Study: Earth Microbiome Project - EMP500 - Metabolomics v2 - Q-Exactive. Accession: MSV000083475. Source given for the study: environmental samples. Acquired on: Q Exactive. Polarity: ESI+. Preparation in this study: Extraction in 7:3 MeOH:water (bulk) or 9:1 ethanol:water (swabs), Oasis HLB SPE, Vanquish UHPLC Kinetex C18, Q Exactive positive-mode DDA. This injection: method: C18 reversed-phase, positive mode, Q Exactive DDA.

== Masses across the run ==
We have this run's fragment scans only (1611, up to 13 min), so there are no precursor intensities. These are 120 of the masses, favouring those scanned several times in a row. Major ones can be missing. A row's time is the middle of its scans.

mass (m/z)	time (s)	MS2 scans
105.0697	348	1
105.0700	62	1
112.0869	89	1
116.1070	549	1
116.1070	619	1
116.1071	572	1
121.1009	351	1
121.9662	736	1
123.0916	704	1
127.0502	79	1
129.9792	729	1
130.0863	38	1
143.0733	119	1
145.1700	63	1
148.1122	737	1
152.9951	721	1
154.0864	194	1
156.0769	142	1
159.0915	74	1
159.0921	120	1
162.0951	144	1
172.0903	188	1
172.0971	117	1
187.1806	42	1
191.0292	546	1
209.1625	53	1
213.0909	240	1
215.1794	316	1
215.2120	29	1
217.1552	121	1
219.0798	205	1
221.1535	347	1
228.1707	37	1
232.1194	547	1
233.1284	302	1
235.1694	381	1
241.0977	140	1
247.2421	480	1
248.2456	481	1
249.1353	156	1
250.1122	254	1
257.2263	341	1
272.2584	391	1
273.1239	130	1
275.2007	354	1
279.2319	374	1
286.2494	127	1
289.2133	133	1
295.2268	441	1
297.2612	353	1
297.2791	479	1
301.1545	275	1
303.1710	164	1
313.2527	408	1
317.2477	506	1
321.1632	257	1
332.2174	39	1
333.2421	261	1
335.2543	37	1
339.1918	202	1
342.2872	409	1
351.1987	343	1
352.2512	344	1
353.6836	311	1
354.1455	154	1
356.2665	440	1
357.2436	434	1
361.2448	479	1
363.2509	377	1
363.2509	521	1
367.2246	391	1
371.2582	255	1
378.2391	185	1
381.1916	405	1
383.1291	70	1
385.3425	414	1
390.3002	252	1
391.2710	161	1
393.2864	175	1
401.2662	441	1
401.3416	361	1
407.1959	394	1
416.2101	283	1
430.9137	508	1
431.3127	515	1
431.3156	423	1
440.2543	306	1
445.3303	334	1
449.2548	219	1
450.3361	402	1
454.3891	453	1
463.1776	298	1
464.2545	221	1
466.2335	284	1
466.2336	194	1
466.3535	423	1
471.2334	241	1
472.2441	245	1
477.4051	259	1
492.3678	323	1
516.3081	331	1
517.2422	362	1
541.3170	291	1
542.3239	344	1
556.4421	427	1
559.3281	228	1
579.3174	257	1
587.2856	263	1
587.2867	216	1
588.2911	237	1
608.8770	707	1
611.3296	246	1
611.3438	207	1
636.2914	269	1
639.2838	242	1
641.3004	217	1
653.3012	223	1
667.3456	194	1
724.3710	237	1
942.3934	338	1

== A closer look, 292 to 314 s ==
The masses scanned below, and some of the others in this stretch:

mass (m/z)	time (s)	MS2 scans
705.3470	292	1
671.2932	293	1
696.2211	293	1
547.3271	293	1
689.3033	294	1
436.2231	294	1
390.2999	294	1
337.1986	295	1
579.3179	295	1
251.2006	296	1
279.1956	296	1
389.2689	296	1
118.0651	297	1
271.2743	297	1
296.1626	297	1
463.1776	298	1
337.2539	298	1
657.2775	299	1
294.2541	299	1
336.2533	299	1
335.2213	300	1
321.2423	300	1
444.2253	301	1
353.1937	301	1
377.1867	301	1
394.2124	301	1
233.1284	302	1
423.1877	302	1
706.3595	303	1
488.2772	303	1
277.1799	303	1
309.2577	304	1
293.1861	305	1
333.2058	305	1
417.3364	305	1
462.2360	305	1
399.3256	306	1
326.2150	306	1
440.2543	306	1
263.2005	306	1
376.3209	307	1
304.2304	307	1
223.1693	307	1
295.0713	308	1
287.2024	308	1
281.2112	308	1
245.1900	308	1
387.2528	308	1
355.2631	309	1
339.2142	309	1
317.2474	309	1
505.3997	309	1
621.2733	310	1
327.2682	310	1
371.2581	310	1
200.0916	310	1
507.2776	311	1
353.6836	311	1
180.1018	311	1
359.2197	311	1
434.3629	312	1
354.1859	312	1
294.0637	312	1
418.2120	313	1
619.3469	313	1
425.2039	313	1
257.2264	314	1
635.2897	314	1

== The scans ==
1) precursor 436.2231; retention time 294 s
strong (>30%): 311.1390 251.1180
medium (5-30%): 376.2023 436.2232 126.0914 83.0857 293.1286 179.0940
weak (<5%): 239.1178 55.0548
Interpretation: Ion C25H30N3O4+, likely [M+H]+ of C25H29N3O4; structure open.
Peaks: 436.2232 = C25H30N3O4+ (precursor) | 376.2023 = C23H26N3O2+ | 311.1390 = C18H19N2O3+ | 293.1286 = C18H17N2O2+ | 251.1180 = C16H15N2O+ | 126.0914 = C7H12NO+ | 83.0857 = C6H11+

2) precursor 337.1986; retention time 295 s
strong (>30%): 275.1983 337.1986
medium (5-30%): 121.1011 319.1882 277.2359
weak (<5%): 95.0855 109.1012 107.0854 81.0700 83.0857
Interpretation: Ion C17H30NaO5+, likely [M+Na]+ of C17H30O5; structure open.
Peaks: 337.1986 = C17H30NaO5+ (precursor) | 319.1882 = C17H28NaO4+ | 275.1983 = C16H28NaO2+ | 121.1011 = C9H13+ | 109.1012 = C8H13+ | 95.0855 = C7H11+

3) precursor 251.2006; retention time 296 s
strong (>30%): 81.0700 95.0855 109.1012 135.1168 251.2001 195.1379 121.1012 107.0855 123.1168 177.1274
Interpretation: Ion formula C16H27O2+; adduct and structure open. Likely class: Fatty Acyls.
Peaks: 251.2001 = C16H27O2+ (precursor) | 195.1379 = C12H19O2+ | 177.1274 = C12H17O+ | 135.1168 = C10H15+ | 123.1168 = C9H15+ | 121.1012 = C9H13+ | 109.1012 = C8H13+ | 107.0855 = C8H11+ | 95.0855 = C7H11+ | 81.0700 = C6H9+

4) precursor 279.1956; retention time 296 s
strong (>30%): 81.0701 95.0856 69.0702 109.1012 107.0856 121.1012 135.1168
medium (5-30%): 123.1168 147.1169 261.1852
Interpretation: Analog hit: FA 17:2;O | [M+H-H2O]+ | delta +13.9793 | +O -H2. Ion formula C17H27O3+. The scaffold is a hypothesis.
Peaks: 147.1169 = C11H15+ | 135.1168 = C10H15+ | 123.1168 = C9H15+ | 121.1012 = C9H13+ | 109.1012 = C8H13+ | 107.0856 = C8H11+ | 95.0856 = C7H11+ | 81.0701 = C6H9+ | 69.0702 = C5H9+

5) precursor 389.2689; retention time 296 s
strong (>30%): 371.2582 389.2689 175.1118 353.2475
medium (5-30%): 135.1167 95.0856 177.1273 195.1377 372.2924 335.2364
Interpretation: Ion formula C24H37O4+; adduct and structure open. Likely class: Steroids and steroid derivatives.
Peaks: 389.2689 = C24H37O4+ (precursor) | 371.2582 = C24H35O3+ | 353.2475 = C24H33O2+ | 335.2364 = C24H31O+ | 195.1377 = C12H19O2+ | 177.1273 = C12H17O+ | 175.1118 = C12H15O+ | 135.1167 = C10H15+ | 95.0856 = C7H11+
Chance of each structure for C24H36O4 [M+H]+: 3beta-Hydroxy-7-oxochol-5-en-24-oic Acid, CC(CCC(=O)O)C1CCC2C3C(=O)C=C4CC(O)CCC4(C)C3CCC12C, p=6% | 3beta-Hydroxy-11-oxo-5beta-chol-8-en-24-oic Acid, CC(CCC(=O)O)C1CCC2C3=C(C(=O)CC21C)C1(C)CCC(O)CC1CC3, p=4% | other, p=90%

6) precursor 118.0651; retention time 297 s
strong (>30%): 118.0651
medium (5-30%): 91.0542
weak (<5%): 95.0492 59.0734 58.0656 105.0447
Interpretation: Ion formula C8H8N+; adduct and structure open.
Peaks: 118.0651 = C8H8N+ (precursor) | 91.0542 = C7H7+

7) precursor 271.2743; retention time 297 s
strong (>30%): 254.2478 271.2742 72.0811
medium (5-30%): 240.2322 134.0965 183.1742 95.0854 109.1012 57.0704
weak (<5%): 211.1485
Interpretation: Ion C16H35N2O+, likely [M+H]+ of C16H34N2O; structure open. Likely class: Fatty Acyls.
Peaks: 271.2742 = C16H35N2O+ (precursor) | 254.2478 = C16H32NO+ | 240.2322 = C15H30NO+ | 183.1742 = C12H23O+ | 109.1012 = C8H13+ | 95.0854 = C7H11+ | 72.0811 = C4H10N+ | 57.0704 = C4H9+

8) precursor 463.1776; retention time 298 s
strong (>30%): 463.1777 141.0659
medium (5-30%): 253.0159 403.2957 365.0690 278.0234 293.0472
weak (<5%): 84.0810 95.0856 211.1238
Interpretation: Low-mass fragments fit 141.0659 C6H9N2O2+, 95.0856 C7H11+, 84.0810 C5H10N+.

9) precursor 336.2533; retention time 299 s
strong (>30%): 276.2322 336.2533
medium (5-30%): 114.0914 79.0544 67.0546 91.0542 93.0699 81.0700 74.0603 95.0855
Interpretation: Ion formula C20H34NO3+; adduct and structure open.
Peaks: 336.2533 = C20H34NO3+ (precursor) | 276.2322 = C18H30NO+ | 114.0914 = C6H12NO+ | 95.0855 = C7H11+ | 93.0699 = C7H9+ | 91.0542 = C7H7+ | 81.0700 = C6H9+ | 79.0544 = C6H7+ | 74.0603 = C3H8NO+ | 67.0546 = C5H7+

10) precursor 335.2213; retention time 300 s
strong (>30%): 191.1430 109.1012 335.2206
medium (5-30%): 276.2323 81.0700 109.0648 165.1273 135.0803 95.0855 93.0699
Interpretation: Ion formula C20H31O4+; adduct and structure open.
Peaks: 335.2206 = C20H31O4+ (precursor) | 191.1430 = C13H19O+ | 165.1273 = C11H17O+ | 135.0803 = C9H11O+ | 109.1012 = C8H13+ | 109.0648 = C7H9O+ | 95.0855 = C7H11+ | 93.0699 = C7H9+ | 81.0700 = C6H9+

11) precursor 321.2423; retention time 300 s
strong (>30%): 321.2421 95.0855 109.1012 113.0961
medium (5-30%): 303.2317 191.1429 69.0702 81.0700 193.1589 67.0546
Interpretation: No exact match. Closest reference: 8-hydroxy-8-(3-octyloxiran-2-yl)octanoic acid, CCCCCCCCC1OC1C(O)CCCCCCC(=O)O ([M+H-2H2O]+ 279.2319), shifted by +42.0106 (+C2H2O). That gives C20H33O3+. The link is tentative.
Peaks: 321.2421 = C20H33O3+ (precursor) | 303.2317 = C20H31O2+ | 193.1589 = C13H21O+ | 191.1429 = C13H19O+ | 113.0961 = C7H13O+ | 109.1012 = C8H13+ | 95.0855 = C7H11+ | 81.0700 = C6H9+ | 69.0702 = C5H9+ | 67.0546 = C5H7+

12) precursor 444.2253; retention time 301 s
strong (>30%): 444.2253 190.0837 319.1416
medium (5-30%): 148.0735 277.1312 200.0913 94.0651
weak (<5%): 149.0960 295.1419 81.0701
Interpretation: Low-mass fragments fit 149.0960 C10H13O+, 94.0651 C6H8N+.

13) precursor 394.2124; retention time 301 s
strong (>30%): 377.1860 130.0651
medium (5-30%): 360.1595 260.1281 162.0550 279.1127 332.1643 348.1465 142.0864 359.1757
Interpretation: Ion C23H28N3O3+, likely [M+H]+ of C23H27N3O3; structure open.
Peaks: 377.1860 = C23H25N2O3+ | 359.1757 = C23H23N2O2+ | 332.1643 = C22H22NO2+ | 279.1127 = C17H15N2O2+ | 260.1281 = C15H18NO3+ | 162.0550 = C9H8NO2+ | 142.0864 = C7H12NO2+ | 130.0651 = C9H8N+

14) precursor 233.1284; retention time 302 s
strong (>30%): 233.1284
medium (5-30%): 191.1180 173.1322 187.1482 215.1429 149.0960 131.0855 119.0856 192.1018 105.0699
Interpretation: Tentative composition C13H17N2O2+.
Peaks: 233.1284 = C13H17N2O2+ (precursor) | 192.1018 = C11H14NO2+ | 191.1180 = C11H15N2O+ | 149.0960 = C10H13O+ | 131.0855 = C10H11+ | 119.0856 = C9H11+ | 105.0699 = C8H9+

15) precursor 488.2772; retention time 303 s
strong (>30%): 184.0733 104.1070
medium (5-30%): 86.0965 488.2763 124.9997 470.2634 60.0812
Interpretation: Level 3: LPC 16:4 | C24H42NO7P | [M+H]+.
Peaks: 488.2763 = C24H43NO7P+ (precursor) | 184.0733 = C5H15NO4P+ | 124.9997 = C2H6O4P+ | 104.1070 = C5H14NO+ | 86.0965 = C5H12N+ | 60.0812 = C3H10N+

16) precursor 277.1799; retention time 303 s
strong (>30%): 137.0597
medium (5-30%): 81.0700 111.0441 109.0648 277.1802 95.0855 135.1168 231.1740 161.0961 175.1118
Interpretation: Ion formula C17H25O3+; adduct and structure open.
Peaks: 277.1802 = C17H25O3+ (precursor) | 231.1740 = C16H23O+ | 175.1118 = C12H15O+ | 161.0961 = C11H13O+ | 137.0597 = C8H9O2+ | 135.1168 = C10H15+ | 111.0441 = C6H7O2+ | 109.0648 = C7H9O+ | 95.0855 = C7H11+ | 81.0700 = C6H9+

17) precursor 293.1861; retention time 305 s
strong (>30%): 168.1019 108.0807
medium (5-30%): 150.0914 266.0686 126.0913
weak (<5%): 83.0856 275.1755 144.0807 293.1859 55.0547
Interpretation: Ion formula C16H25N2O3+; adduct and structure open.
Peaks: 293.1859 = C16H25N2O3+ (precursor) | 275.1755 = C16H23N2O2+ | 168.1019 = C9H14NO2+ | 150.0914 = C9H12NO+ | 144.0807 = C10H10N+ | 126.0913 = C7H12NO+ | 108.0807 = C7H10N+ | 83.0856 = C6H11+

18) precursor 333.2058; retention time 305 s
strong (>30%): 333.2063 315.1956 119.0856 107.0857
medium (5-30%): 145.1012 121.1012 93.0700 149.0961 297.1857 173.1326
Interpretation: Ion formula C20H29O4+; adduct and structure open.
Peaks: 333.2063 = C20H29O4+ (precursor) | 315.1956 = C20H27O3+ | 297.1857 = C20H25O2+ | 173.1326 = C13H17+ | 149.0961 = C10H13O+ | 145.1012 = C11H13+ | 121.1012 = C9H13+ | 119.0856 = C9H11+ | 107.0857 = C8H11+ | 93.0700 = C7H9+

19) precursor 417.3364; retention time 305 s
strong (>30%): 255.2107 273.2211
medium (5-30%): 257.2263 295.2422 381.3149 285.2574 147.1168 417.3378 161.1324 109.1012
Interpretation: Ion formula C27H45O3+; adduct and structure open.
Peaks: 417.3378 = C27H45O3+ (precursor) | 381.3149 = C27H41O+ | 285.2574 = C21H33+ | 273.2211 = C19H29O+ | 257.2263 = C19H29+ | 255.2107 = C19H27+ | 161.1324 = C12H17+ | 147.1168 = C11H15+ | 109.1012 = C8H13+
Chance of each structure: CC1C(CCC(C)(O)CO)OC2CC3C4CCC5CC(O)CCC5(C)C4CCC3(C)C21 as [M+H-H2O]+, p=9% | CC(C)C(=O)CC1OC2CC3C4CCC5CC(O)CCC5(C)C4CCC3(C)C2C1C as [M+H]+ (in silico), p=6% | C=C(CO)CCC1OC2CC3C4CCC5CC(O)CCC5(C)C4CCC3(C)C2C1C as [M+H]+, p=4% | CC(C)C(=O)CC(O)C(C)C1CCC2C3CC=C4CC(O)CCC4(C)C3CCC12C as [M+H]+, p=4% | CC1CC(O)CC(C(C)C2CCC3C4CC=C5CC(O)CCC5(C)C4CCC23C)O1 as [M+H]+, p=4% | other, p=73%

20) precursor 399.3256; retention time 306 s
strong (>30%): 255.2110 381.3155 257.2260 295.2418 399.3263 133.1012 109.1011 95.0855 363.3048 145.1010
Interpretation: Ion formula C27H43O2+; adduct and structure open. Likely class: Steroids and steroid derivatives.
Peaks: 399.3263 = C27H43O2+ (precursor) | 381.3155 = C27H41O+ | 363.3048 = C27H39+ | 295.2418 = C22H31+ | 257.2260 = C19H29+ | 255.2110 = C19H27+ | 145.1010 = C11H13+ | 133.1012 = C10H13+ | 109.1011 = C8H13+ | 95.0855 = C7H11+

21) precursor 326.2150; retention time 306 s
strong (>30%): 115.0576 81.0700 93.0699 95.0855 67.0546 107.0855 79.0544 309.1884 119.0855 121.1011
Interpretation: Tentative composition C18H32NO2S+.
Peaks: 309.1884 = C18H29O2S+ | 121.1011 = C9H13+ | 119.0855 = C9H11+ | 115.0576 = C6H11S+ | 107.0855 = C8H11+ | 95.0855 = C7H11+ | 93.0699 = C7H9+ | 81.0700 = C6H9+ | 79.0544 = C6H7+ | 67.0546 = C5H7+

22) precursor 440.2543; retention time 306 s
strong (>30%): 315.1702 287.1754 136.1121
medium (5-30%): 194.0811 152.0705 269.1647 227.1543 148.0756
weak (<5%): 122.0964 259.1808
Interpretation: Formula only (level 4): C25H33N3O4, [M+H]+.
Peaks: 315.1702 = C18H23N2O3+ | 287.1754 = C17H23N2O2+ | 269.1647 = C17H21N2O+ | 227.1543 = C15H19N2+ | 194.0811 = C10H12NO3+ | 152.0705 = C8H10NO2+ | 148.0756 = C9H10NO+ | 136.1121 = C9H14N+ | 122.0964 = C8H12N+

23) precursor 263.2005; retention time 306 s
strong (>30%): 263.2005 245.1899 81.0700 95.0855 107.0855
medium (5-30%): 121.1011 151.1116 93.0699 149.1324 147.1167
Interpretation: Ion formula C17H27O2+; adduct and structure open.
Peaks: 263.2005 = C17H27O2+ (precursor) | 245.1899 = C17H25O+ | 151.1116 = C10H15O+ | 149.1324 = C11H17+ | 147.1167 = C11H15+ | 121.1011 = C9H13+ | 107.0855 = C8H11+ | 95.0855 = C7H11+ | 93.0699 = C7H9+ | 81.0700 = C6H9+

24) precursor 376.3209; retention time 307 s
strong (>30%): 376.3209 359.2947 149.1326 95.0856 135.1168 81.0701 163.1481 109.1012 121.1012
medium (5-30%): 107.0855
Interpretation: Ion formula C24H42NO2+; adduct and structure open. Likely class: Steroids and steroid derivatives.
Peaks: 376.3209 = C24H42NO2+ (precursor) | 359.2947 = C24H39O2+ | 163.1481 = C12H19+ | 149.1326 = C11H17+ | 135.1168 = C10H15+ | 121.1012 = C9H13+ | 109.1012 = C8H13+ | 107.0855 = C8H11+ | 95.0856 = C7H11+ | 81.0701 = C6H9+

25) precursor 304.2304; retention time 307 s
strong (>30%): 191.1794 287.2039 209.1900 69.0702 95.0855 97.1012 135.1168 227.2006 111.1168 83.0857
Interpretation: Ion formula C16H34NO2S+; adduct and structure open.
Peaks: 287.2039 = C16H31O2S+ | 227.2006 = C14H27O2+ | 209.1900 = C14H25O+ | 191.1794 = C14H23+ | 135.1168 = C10H15+ | 111.1168 = C8H15+ | 97.1012 = C7H13+ | 95.0855 = C7H11+ | 83.0857 = C6H11+ | 69.0702 = C5H9+

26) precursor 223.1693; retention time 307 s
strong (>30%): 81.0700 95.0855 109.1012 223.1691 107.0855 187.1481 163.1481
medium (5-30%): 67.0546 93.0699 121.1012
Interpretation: Ion formula C14H23O2+; adduct and structure open.
Peaks: 223.1691 = C14H23O2+ (precursor) | 187.1481 = C14H19+ | 163.1481 = C12H19+ | 121.1012 = C9H13+ | 109.1012 = C8H13+ | 107.0855 = C8H11+ | 95.0855 = C7H11+ | 93.0699 = C7H9+ | 81.0700 = C6H9+ | 67.0546 = C5H7+

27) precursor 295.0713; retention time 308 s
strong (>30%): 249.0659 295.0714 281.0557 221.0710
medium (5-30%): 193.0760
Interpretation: Ion formula C16H11N2O4+; adduct and structure open.
Peaks: 295.0714 = C16H11N2O4+ (precursor) | 281.0557 = C15H9N2O4+ | 249.0659 = C15H9N2O2+ | 221.0710 = C14H9N2O+ | 193.0760 = C13H9N2+

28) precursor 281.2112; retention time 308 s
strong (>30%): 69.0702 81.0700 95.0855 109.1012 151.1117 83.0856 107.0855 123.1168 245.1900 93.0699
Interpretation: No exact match. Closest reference: FA 18:2;O ([M+H]+ 297.2424), shifted by -16.0313 (-CH4). Formula C17H28O3, [M+H]+. The scaffold is a hypothesis.
Peaks: 245.1900 = C17H25O+ | 123.1168 = C9H15+ | 109.1012 = C8H13+ | 107.0855 = C8H11+ | 95.0855 = C7H11+ | 93.0699 = C7H9+ | 83.0856 = C6H11+ | 81.0700 = C6H9+ | 69.0702 = C5H9+

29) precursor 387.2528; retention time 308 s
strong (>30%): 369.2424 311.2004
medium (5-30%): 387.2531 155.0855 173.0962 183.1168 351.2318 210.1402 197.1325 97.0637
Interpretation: Ion formula C24H35O4+; adduct and structure open. Likely class: Steroids and steroid derivatives.
Peaks: 387.2531 = C24H35O4+ (precursor) | 369.2424 = C24H33O3+ | 351.2318 = C24H31O2+ | 311.2004 = C21H27O2+ | 210.1402 = C16H18+• | 197.1325 = C15H17+ | 183.1168 = C14H15+ | 173.0962 = C12H13O+ | 155.0855 = C12H11+
Chance of each structure: 12alpha-hydroxy-3-oxochola-4,6-dien-24-oate, CC(CCC(=O)O)C1CCC2C3C=CC4=CC(=O)CCC4(C)C3CC(O)C12C as [M+H]+, p=30% | 7alpha,12alpha-dihydroxy-3-oxochol-4-en-24-oate, CC(CCC(=O)O)C1CCC2C3C(O)CC4=CC(=O)CCC4(C)C3CC(O)C12C as [M+H-H2O]+, p=5% | other, p=65%

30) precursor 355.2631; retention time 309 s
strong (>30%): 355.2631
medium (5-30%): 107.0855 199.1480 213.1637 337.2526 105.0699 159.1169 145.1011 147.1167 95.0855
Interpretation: Ion formula C24H35O2+; adduct and structure open. Likely class: Steroids and steroid derivatives.
Peaks: 355.2631 = C24H35O2+ (precursor) | 337.2526 = C24H33O+ | 213.1637 = C16H21+ | 199.1480 = C15H19+ | 159.1169 = C12H15+ | 147.1167 = C11H15+ | 145.1011 = C11H13+ | 107.0855 = C8H11+ | 105.0699 = C8H9+ | 95.0855 = C7H11+

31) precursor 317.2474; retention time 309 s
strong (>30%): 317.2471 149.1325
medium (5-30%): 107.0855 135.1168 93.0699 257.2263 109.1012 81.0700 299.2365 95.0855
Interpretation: Ion formula C21H33O2+; adduct and structure open.
Peaks: 317.2471 = C21H33O2+ (precursor) | 299.2365 = C21H31O+ | 257.2263 = C19H29+ | 149.1325 = C11H17+ | 135.1168 = C10H15+ | 109.1012 = C8H13+ | 107.0855 = C8H11+ | 95.0855 = C7H11+ | 93.0699 = C7H9+ | 81.0700 = C6H9+

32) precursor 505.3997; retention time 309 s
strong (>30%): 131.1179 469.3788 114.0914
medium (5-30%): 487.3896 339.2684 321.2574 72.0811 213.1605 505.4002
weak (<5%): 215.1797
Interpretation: Ion C30H53N2O4+, likely [M+H]+ of C30H52N2O4; structure open. Likely class: Steroids and steroid derivatives.
Peaks: 505.4002 = C30H53N2O4+ (precursor) | 487.3896 = C30H51N2O3+ | 469.3788 = C30H49N2O2+ | 215.1797 = C16H23+ | 213.1605 = C11H21N2O2+ | 131.1179 = C6H15N2O+ | 114.0914 = C6H12NO+ | 72.0811 = C4H10N+
Chance of each structure for C30H52N2O4 [M+H]+: CC(=O)NCCCCNC(=O)CCC(C)C1CCC2C3CCC4CC(O)CCC4(C)C3CC(O)C12C (in silico), p=17% | CC(=O)NCCCCNC(=O)CCC(C)C1CCC2C3CC(O)C4CC(O)CCC4(C)C3CCC12C (in silico), p=3% | other, p=80%

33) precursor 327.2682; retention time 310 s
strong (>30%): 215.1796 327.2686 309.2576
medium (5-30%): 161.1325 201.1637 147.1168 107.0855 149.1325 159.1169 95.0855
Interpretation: Ion formula C23H35O+; adduct and structure open. Likely class: Steroids and steroid derivatives.
Peaks: 327.2686 = C23H35O+ (precursor) | 309.2576 = C23H33+ | 215.1796 = C16H23+ | 201.1637 = C15H21+ | 161.1325 = C12H17+ | 159.1169 = C12H15+ | 149.1325 = C11H17+ | 147.1168 = C11H15+ | 107.0855 = C8H11+ | 95.0855 = C7H11+
Chance of each structure for C23H34O [M+H]+: C=C1C=CCC23CCC4C(CCC5CC(O)CCC54C)C2CCC13, p=7% | C#CC(C)C1CCC2C3CC=C4CC(O)CCC4(C)C3CCC12C, p=6% | CC1CC(O)CC2CCC3=C4CCC5CCCCC5C4=CCC3C12, p=3% | other, p=84%

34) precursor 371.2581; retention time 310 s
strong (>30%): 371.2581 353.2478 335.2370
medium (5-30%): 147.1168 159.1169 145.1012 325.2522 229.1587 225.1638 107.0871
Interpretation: Ion formula C24H35O3+; adduct and structure open. Likely class: Steroids and steroid derivatives. Possibly formed in the source.
Peaks: 371.2581 = C24H35O3+ (precursor) | 353.2478 = C24H33O2+ | 335.2370 = C24H31O+ | 325.2522 = C23H33O+ | 229.1587 = C16H21O+ | 225.1638 = C17H21+ | 159.1169 = C12H15+ | 147.1168 = C11H15+ | 145.1012 = C11H13+

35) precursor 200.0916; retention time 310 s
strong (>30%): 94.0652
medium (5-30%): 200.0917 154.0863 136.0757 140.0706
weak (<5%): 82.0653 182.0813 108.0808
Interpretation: Ion formula C9H14NO4+; adduct and structure open.
Peaks: 200.0917 = C9H14NO4+ (precursor) | 154.0863 = C8H12NO2+ | 140.0706 = C7H10NO2+ | 136.0757 = C8H10NO+ | 94.0652 = C6H8N+ | 82.0653 = C5H8N+

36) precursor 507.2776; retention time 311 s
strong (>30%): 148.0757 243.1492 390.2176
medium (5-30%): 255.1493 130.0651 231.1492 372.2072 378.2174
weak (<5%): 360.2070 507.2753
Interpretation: Ion formula C32H35N4O2+; adduct and structure open. Likely class: Indoles and derivatives.
Peaks: 507.2753 = C32H35N4O2+ (precursor) | 390.2176 = C24H28N3O2+ | 378.2174 = C23H28N3O2+ | 372.2072 = C24H26N3O+ | 255.1493 = C16H19N2O+ | 243.1492 = C15H19N2O+ | 231.1492 = C14H19N2O+ | 148.0757 = C9H10NO+ | 130.0651 = C9H8N+

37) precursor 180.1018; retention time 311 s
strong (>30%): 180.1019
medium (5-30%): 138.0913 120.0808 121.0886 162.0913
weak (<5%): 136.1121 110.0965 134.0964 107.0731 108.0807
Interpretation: Ion formula C10H14NO2+; adduct and structure open.
Peaks: 180.1019 = C10H14NO2+ (precursor) | 162.0913 = C10H12NO+ | 138.0913 = C8H12NO+ | 136.1121 = C9H14N+ | 134.0964 = C9H12N+ | 121.0886 = C8H11N+• | 120.0808 = C8H10N+ | 110.0965 = C7H12N+ | 108.0807 = C7H10N+

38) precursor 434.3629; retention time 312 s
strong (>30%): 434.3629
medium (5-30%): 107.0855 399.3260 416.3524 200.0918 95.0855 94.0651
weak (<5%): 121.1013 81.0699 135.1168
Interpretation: Ion formula C27H48NO3+; adduct and structure open. Likely class: Steroids and steroid derivatives.
Peaks: 434.3629 = C27H48NO3+ (precursor) | 416.3524 = C27H46NO2+ | 399.3260 = C27H43O2+ | 135.1168 = C10H15+ | 121.1013 = C9H13+ | 107.0855 = C8H11+ | 95.0855 = C7H11+ | 94.0651 = C6H8N+ | 81.0699 = C6H9+

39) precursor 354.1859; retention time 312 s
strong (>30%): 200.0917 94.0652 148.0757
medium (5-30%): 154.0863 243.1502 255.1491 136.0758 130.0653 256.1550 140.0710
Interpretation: Low-mass fragments fit 154.0863 C8H12NO2+, 140.0710 C7H10NO2+, 136.0758 C8H10NO+, 130.0653 C9H8N+, 94.0652 C6H8N+.

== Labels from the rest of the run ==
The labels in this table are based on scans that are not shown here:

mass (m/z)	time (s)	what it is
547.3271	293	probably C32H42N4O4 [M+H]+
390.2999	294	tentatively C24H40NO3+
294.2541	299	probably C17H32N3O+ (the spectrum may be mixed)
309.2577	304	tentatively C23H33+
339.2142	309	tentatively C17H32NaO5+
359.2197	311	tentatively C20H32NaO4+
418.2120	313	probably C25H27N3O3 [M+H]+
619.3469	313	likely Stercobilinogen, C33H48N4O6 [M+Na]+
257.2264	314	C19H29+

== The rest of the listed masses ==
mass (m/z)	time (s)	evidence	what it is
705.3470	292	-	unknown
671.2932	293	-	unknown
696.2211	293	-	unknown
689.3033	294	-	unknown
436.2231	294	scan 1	probably C25H29N3O4 [M+H]+
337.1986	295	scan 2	probably C17H30O5 [M+Na]+
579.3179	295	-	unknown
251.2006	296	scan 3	C16H27O2+
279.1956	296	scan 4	C17H27O3+
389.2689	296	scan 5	C24H37O4+
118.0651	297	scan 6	C8H8N+
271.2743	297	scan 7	probably C16H34N2O [M+H]+
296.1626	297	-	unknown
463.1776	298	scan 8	unknown
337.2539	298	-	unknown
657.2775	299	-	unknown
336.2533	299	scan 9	C20H34NO3+
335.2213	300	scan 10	C20H31O4+
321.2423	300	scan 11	C20H33O3+
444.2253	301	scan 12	unknown
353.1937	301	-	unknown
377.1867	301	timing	probably [M+H-NH3]+ of the molecule that gives 394.2124 (C23H27N3O3)
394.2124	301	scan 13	probably C23H27N3O3 [M+H]+
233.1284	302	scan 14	tentatively C13H17N2O2+
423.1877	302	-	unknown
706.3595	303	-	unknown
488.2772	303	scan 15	LPC 16:4, C24H42NO7P [M+H]+
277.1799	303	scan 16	C17H25O3+
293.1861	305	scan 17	C16H25N2O3+
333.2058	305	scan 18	C20H29O4+
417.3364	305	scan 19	C27H45O3+
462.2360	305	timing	probably [M+Na]+ of the molecule that gives 440.2543 (C25H33N3O4)
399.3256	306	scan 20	C27H43O2+
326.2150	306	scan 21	tentatively C18H32NO2S+
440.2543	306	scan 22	probably C25H33N3O4 [M+H]+
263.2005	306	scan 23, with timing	probably [M+H-H2O]+ of the molecule that gives 281.2112 (C17H28O3)
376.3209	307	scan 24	C24H42NO2+
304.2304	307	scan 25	C16H34NO2S+
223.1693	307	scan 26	C14H23O2+
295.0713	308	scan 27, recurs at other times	C16H11N2O4+ (perhaps background, or a peak's tail)
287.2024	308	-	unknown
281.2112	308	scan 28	probably C17H28O3 [M+H]+
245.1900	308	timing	probably [M+H-2H2O]+ of the molecule that gives 281.2112 (C17H28O3)
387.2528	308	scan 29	C24H35O4+
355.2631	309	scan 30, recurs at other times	C24H35O2+ (perhaps background, or a peak's tail)
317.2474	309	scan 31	C21H33O2+
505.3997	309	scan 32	probably C30H52N2O4 [M+H]+
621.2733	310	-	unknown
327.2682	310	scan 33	C23H35O+
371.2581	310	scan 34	C24H35O3+
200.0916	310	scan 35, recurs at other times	C9H14NO4+ (perhaps background, or a peak's tail)
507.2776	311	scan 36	C32H35N4O2+
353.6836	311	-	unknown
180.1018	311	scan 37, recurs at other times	C10H14NO2+ (perhaps background, or a peak's tail)
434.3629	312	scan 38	C27H48NO3+
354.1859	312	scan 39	unknown
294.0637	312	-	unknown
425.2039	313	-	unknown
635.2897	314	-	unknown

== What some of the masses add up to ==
- At 301 s, 2 masses probably come from one molecule, C23H27N3O3: 394.2124 [M+H]+ and 377.1867 [M+H-NH3]+.
- At 306 s, 2 masses probably come from one molecule, C25H33N3O4: 440.2543 [M+H]+ and 462.2360 [M+Na]+.
- At 308 s, 3 masses probably come from one molecule, C17H28O3: 281.2112 [M+H]+, 263.2005 [M+H-H2O]+ and 245.1900 [M+H-2H2O]+.